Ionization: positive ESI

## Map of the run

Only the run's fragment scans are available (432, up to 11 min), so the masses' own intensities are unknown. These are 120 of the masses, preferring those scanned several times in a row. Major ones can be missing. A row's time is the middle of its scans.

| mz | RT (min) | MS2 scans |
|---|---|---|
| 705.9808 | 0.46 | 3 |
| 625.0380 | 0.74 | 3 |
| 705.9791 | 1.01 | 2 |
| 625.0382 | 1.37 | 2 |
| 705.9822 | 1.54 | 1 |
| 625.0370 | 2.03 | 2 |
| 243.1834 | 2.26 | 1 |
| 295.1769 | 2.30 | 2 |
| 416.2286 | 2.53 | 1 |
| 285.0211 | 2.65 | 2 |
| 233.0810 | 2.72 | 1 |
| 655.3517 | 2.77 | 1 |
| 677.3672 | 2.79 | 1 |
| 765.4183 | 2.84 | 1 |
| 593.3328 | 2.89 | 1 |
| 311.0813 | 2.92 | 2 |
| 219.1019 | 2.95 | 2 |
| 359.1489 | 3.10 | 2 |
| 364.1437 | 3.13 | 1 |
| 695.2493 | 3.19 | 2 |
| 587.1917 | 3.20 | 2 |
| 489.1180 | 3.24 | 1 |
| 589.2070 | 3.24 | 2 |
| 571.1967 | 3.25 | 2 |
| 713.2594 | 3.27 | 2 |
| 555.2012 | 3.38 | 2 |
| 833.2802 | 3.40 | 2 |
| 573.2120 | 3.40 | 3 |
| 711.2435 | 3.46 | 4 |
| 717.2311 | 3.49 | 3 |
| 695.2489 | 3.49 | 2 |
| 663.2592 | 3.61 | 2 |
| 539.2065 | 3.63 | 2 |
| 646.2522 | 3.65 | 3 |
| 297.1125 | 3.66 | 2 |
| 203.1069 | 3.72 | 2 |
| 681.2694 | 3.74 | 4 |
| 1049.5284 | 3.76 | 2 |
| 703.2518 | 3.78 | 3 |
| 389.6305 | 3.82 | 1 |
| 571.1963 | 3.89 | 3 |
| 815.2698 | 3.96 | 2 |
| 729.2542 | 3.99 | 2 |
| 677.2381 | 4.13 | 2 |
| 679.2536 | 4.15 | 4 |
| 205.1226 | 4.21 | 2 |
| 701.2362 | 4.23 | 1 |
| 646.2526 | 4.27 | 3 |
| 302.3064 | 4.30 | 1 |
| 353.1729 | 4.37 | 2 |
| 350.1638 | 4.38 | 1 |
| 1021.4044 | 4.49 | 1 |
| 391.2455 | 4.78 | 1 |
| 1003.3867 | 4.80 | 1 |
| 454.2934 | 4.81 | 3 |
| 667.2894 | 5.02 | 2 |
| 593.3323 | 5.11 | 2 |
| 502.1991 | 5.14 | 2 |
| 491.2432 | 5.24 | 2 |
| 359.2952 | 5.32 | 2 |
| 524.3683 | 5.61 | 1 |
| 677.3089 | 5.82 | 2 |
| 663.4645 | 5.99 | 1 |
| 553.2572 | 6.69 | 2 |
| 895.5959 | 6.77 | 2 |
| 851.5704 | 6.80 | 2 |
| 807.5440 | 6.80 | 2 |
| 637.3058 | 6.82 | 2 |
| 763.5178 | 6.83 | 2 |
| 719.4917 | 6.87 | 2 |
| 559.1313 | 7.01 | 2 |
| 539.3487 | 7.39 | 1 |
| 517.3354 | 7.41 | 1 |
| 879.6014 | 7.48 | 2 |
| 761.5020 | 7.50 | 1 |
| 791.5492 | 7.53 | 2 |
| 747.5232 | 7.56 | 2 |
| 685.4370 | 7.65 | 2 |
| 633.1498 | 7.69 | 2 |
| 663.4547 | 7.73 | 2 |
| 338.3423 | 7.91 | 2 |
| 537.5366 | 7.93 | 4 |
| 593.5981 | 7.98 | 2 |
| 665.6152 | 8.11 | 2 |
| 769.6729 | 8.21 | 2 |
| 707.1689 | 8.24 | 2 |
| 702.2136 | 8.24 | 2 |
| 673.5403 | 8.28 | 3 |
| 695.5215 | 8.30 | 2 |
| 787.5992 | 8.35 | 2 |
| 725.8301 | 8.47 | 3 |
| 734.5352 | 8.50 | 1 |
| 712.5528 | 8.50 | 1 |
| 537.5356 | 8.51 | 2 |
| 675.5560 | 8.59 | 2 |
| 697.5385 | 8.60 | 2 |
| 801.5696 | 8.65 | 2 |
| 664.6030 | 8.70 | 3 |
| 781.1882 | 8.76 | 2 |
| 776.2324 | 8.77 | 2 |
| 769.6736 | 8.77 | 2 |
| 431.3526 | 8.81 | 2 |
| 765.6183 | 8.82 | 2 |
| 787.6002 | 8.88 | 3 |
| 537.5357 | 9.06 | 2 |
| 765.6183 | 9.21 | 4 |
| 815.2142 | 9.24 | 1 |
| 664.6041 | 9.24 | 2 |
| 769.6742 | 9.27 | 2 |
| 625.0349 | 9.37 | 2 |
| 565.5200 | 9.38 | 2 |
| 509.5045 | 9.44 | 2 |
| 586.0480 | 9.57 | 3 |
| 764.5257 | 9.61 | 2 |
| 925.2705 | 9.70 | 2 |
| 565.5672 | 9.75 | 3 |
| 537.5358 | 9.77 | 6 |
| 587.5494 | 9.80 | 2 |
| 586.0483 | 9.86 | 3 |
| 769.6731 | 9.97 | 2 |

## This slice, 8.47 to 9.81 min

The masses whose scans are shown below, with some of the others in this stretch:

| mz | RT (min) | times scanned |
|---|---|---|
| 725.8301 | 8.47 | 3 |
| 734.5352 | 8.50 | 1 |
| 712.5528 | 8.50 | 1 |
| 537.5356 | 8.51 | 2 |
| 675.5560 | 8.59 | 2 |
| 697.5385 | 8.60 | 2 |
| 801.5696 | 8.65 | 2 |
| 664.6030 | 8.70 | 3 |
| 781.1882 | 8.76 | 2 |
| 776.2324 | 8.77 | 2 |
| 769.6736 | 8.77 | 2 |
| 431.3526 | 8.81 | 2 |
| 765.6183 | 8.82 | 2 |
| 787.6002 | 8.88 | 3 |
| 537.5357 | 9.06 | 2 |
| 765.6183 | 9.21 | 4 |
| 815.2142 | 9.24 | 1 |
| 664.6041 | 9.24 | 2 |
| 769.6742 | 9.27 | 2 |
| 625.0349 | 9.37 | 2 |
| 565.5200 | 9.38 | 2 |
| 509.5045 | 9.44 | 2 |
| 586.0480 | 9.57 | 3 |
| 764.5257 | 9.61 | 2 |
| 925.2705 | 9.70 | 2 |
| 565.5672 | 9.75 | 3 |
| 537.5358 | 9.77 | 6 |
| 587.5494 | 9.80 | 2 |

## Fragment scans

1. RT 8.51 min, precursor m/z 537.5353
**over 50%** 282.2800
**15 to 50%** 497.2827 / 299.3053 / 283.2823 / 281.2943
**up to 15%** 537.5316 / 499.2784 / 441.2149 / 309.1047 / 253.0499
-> [M+H]+ of C34H68N2O2; a weak lead is N-[2-(hexadecanoylamino)ethyl]hexadecanamide, CCCCCCCCCCCCCCCC(=O)NCCNC(=O)CCCCCCCCCCCCCCC or something close to it. Likely class: Fatty Acyls. A better scan would help confirm this.
Peaks: m/z 537.5316 C34H69N2O2+ precursor; m/z 299.3053 C18H39N2O+; m/z 282.2800 C18H36NO+

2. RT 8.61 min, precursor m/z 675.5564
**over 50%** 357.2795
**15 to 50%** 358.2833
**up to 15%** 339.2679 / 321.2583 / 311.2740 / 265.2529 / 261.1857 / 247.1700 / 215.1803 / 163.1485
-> Composition C42H75O6+; not identified further. Likely class: Steroids and steroid derivatives.
Peaks: m/z 357.2795 C24H37O2+; m/z 339.2679 C24H35O+; m/z 321.2583 C24H33+; m/z 311.2740 C23H35+; m/z 265.2529 C18H33O+; m/z 261.1857 C17H25O2+; m/z 247.1700 C16H23O2+; m/z 215.1803 C16H23+; m/z 163.1485 C12H19+

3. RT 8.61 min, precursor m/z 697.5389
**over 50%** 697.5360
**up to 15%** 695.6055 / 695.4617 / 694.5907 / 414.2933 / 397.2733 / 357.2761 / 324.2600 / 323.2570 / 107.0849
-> Ion C42H74NaO6+, likely [M+Na]+ of C42H74O6; structure open. Likely class: Steroids and steroid derivatives. A better scan would help confirm this.
Peaks: m/z 697.5360 C42H74NaO6+ precursor; m/z 357.2761 C22H38NaO2+; m/z 323.2570 C18H36NaO3+; m/z 107.0849 C8H11+
Possible structures for C42H74O6 [M+Na]+ (probability): CCCCCCC(O)CCCCCCCCCCC(=O)OC1CCC2(C)C(CCC3C2CC(O)C2(C)C(C(C)CCC(=O)O)CCC32)C1 (in silico) 0.10; CCCCCCC(O)CCCCCCCCCCC(=O)OC1CCC2(C)C(C1)CC(O)C1C2CCC2(C)C(C(C)CCC(=O)O)CCC12 (in silico) 0.03; other 0.87

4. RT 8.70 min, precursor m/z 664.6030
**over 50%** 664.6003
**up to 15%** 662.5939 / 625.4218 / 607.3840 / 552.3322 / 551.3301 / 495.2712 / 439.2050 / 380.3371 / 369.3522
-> CE 18:3, C45H74O2, [M+NH4]+; cholesteryl ester by its class-specific fragments. The chain is known only by its carbons and double bonds.
Peaks: m/z 664.6003 C45H78NO2+ precursor; m/z 369.3522 C27H45+

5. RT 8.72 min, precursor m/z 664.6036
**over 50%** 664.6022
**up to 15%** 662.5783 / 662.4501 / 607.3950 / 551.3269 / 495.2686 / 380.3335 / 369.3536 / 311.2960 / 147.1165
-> Fragments are those of a cholesteryl ester. Mass fits CE 18:3, C45H74O2, as [M+NH4]+.
Peaks: m/z 664.6022 C45H78NO2+ precursor; m/z 147.1165 C11H15+

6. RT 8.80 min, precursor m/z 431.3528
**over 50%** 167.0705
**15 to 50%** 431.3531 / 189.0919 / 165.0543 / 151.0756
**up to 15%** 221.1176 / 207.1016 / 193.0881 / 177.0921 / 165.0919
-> Ion formula probably C28H47O3+.
Peaks: m/z 431.3531 C28H47O3+ precursor; m/z 221.1176 C13H17O3+; m/z 207.1016 C12H15O3+; m/z 189.0919 C12H13O2+; m/z 177.0921 C11H13O2+; m/z 167.0705 C9H11O3+; m/z 165.0919 C10H13O2+; m/z 165.0543 C9H9O3+; m/z 151.0756 C9H11O2+
Possible structures for C28H46O3 [M+H]+ (probability): CC1=C(C)C2=C(CCC(C)(CCCC(C)CCCC(C)CCCC(C)C)O2)C(=O)C1=O 0.11; CC(=CCC1=C(O)C(C)=C(C)C(=O)C1=O)CCCC(C)CCCC(C)CCCC(C)C 0.06; Cc1c(O)cc2c(c1C)OC(C)(CCCC(C)CCCC(C)CCCC(C)C)CC2=O 0.05; Cc1c(O)cc2c(c1C=O)OC(C)(CCCC(C)CCCC(C)CCCC(C)C)CC2 0.03; other 0.75

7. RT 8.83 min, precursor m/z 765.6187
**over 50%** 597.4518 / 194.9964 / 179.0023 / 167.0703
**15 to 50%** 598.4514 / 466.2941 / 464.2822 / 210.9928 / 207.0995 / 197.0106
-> Not annotated.

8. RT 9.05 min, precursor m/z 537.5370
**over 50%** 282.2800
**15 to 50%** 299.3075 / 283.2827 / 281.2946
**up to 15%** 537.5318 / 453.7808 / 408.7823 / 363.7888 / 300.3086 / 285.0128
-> Ion C34H69N2O2+, likely [M+H]+ of C34H68N2O2; structure open. A better scan would help confirm this.
Peaks: m/z 537.5318 C34H69N2O2+ precursor; m/z 282.2800 C18H36NO+; m/z 281.2946 C18H37N2+
Possible structures for C34H68N2O2 [M+H]+ (probability): N-[2-(hexadecanoylamino)ethyl]hexadecanamide, CCCCCCCCCCCCCCCC(=O)NCCNC(=O)CCCCCCCCCCCCCCC 0.28; 2-hexyl-N-[2-(2-hexyldecanoylamino)ethyl]decanamide, CCCCCCCCC(CCCCCC)C(=O)NCCNC(=O)C(CCCCCC)CCCCCCCC 0.04; other 0.68

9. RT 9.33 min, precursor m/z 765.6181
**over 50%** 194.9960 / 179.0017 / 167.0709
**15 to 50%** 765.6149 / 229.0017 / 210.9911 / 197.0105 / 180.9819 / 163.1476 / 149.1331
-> By mass alone: 167.0709 C9H11O3+, 149.1331 C11H17+.

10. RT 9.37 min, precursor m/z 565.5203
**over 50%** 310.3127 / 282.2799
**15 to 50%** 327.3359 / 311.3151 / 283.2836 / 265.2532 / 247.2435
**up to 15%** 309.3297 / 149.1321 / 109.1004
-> Composition C36H69O4+; not identified further. A better scan would help confirm this. Much of the strong signal is not assigned to this ion.

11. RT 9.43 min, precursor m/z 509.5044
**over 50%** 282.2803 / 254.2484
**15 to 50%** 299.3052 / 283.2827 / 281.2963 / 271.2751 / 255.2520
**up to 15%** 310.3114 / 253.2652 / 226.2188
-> [M+H]+ of C32H64N2O2; a weak lead is N-[2-(tetradecanoylamino)ethyl]hexadecanamide, CCCCCCCCCCCCCCCC(=O)NCCNC(=O)CCCCCCCCCCCCC or something close to it. Likely class: Fatty Acyls.
Peaks: m/z 310.3114 C20H40NO+ loss of C12H25NO; m/z 299.3052 C18H39N2O+; m/z 282.2803 C18H36NO+; m/z 281.2963 C18H37N2+; m/z 271.2751 C16H35N2O+; m/z 254.2484 C16H32NO+; m/z 253.2652 C16H33N2+

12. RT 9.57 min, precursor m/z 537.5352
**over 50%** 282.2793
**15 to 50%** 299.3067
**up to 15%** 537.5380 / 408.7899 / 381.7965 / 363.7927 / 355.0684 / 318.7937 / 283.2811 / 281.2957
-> [M+H]+ of C34H68N2O2; a weak lead is N-[2-(hexadecanoylamino)ethyl]hexadecanamide, CCCCCCCCCCCCCCCC(=O)NCCNC(=O)CCCCCCCCCCCCCCC or something close to it. Likely class: Fatty Acyls.
Peaks: m/z 537.5380 C34H69N2O2+ precursor; m/z 299.3067 C18H39N2O+; m/z 282.2793 C18H36NO+; m/z 281.2957 C18H37N2+

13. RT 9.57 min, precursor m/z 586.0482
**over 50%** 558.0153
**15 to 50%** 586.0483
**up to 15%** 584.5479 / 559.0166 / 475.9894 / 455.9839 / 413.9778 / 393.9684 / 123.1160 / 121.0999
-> Ranked ion formulas (unconfirmed): C25H16NO16+, score 0.17.

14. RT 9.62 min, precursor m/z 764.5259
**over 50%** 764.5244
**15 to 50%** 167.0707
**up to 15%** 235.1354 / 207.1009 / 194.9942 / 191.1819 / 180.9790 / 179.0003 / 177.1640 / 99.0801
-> By mass alone: 167.0707 C9H11O3+, 99.0801 C6H11O+.

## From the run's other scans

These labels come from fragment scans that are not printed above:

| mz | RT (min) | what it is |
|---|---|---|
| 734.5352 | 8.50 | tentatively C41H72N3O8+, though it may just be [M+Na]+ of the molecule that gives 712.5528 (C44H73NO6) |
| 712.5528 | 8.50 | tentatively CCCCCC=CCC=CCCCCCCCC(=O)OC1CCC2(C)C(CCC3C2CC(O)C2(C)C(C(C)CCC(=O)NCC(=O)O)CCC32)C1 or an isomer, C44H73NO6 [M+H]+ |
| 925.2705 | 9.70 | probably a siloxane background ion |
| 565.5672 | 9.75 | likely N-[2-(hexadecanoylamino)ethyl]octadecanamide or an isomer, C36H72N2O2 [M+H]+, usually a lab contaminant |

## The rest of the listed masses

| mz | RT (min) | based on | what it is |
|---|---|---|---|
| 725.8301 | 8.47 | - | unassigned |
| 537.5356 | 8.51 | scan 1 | tentatively N-[2-(hexadecanoylamino)ethyl]hexadecanamide or an isomer, C34H68N2O2 [M+H]+, usually a lab contaminant |
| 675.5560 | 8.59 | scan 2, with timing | probably [M+H]+ of the molecule that gives 697.5385 (C42H74O6) |
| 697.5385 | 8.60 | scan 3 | probably C42H74O6 [M+Na]+ |
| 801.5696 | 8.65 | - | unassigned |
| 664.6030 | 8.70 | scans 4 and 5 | CE 18:3, C45H74O2 [M+NH4]+ |
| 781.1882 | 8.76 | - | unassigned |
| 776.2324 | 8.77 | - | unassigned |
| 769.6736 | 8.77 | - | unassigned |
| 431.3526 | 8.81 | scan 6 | tentatively C28H47O3+ |
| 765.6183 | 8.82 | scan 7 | unassigned |
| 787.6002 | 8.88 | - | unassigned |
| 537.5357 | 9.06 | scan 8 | probably C34H68N2O2 [M+H]+ |
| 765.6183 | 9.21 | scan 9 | unassigned |
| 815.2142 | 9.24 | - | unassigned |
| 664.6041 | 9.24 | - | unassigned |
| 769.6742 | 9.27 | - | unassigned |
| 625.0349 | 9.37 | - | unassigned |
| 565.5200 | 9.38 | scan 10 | probably C36H69O4+ (the spectrum may be mixed) |
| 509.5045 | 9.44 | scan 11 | tentatively N-[2-(tetradecanoylamino)ethyl]hexadecanamide or an isomer, C32H64N2O2 [M+H]+, usually a lab contaminant |
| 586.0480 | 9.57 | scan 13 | unassigned |
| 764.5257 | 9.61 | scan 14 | unassigned |
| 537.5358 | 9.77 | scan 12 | tentatively N-[2-(hexadecanoylamino)ethyl]hexadecanamide or an isomer, C34H68N2O2 [M+H]+, usually a lab contaminant |
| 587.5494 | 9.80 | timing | probably [M+Na]+ of the molecule that gives 565.5672 (likely N-[2-(hexadecanoylamino)ethyl]octadecanamide or an isomer), usually a lab contaminant |

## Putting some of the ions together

- At 8.60 min, 2 masses probably come from one molecule, C42H74O6: 697.5385 [M+Na]+ and 675.5560 [M+H]+.
- At 9.75 min, 2 masses probably come from one molecule, likely N-[2-(hexadecanoylamino)ethyl]octadecanamide or an isomer (C36H72N2O2), usually a lab contaminant: 565.5672 [M+H]+ and 587.5494 [M+Na]+.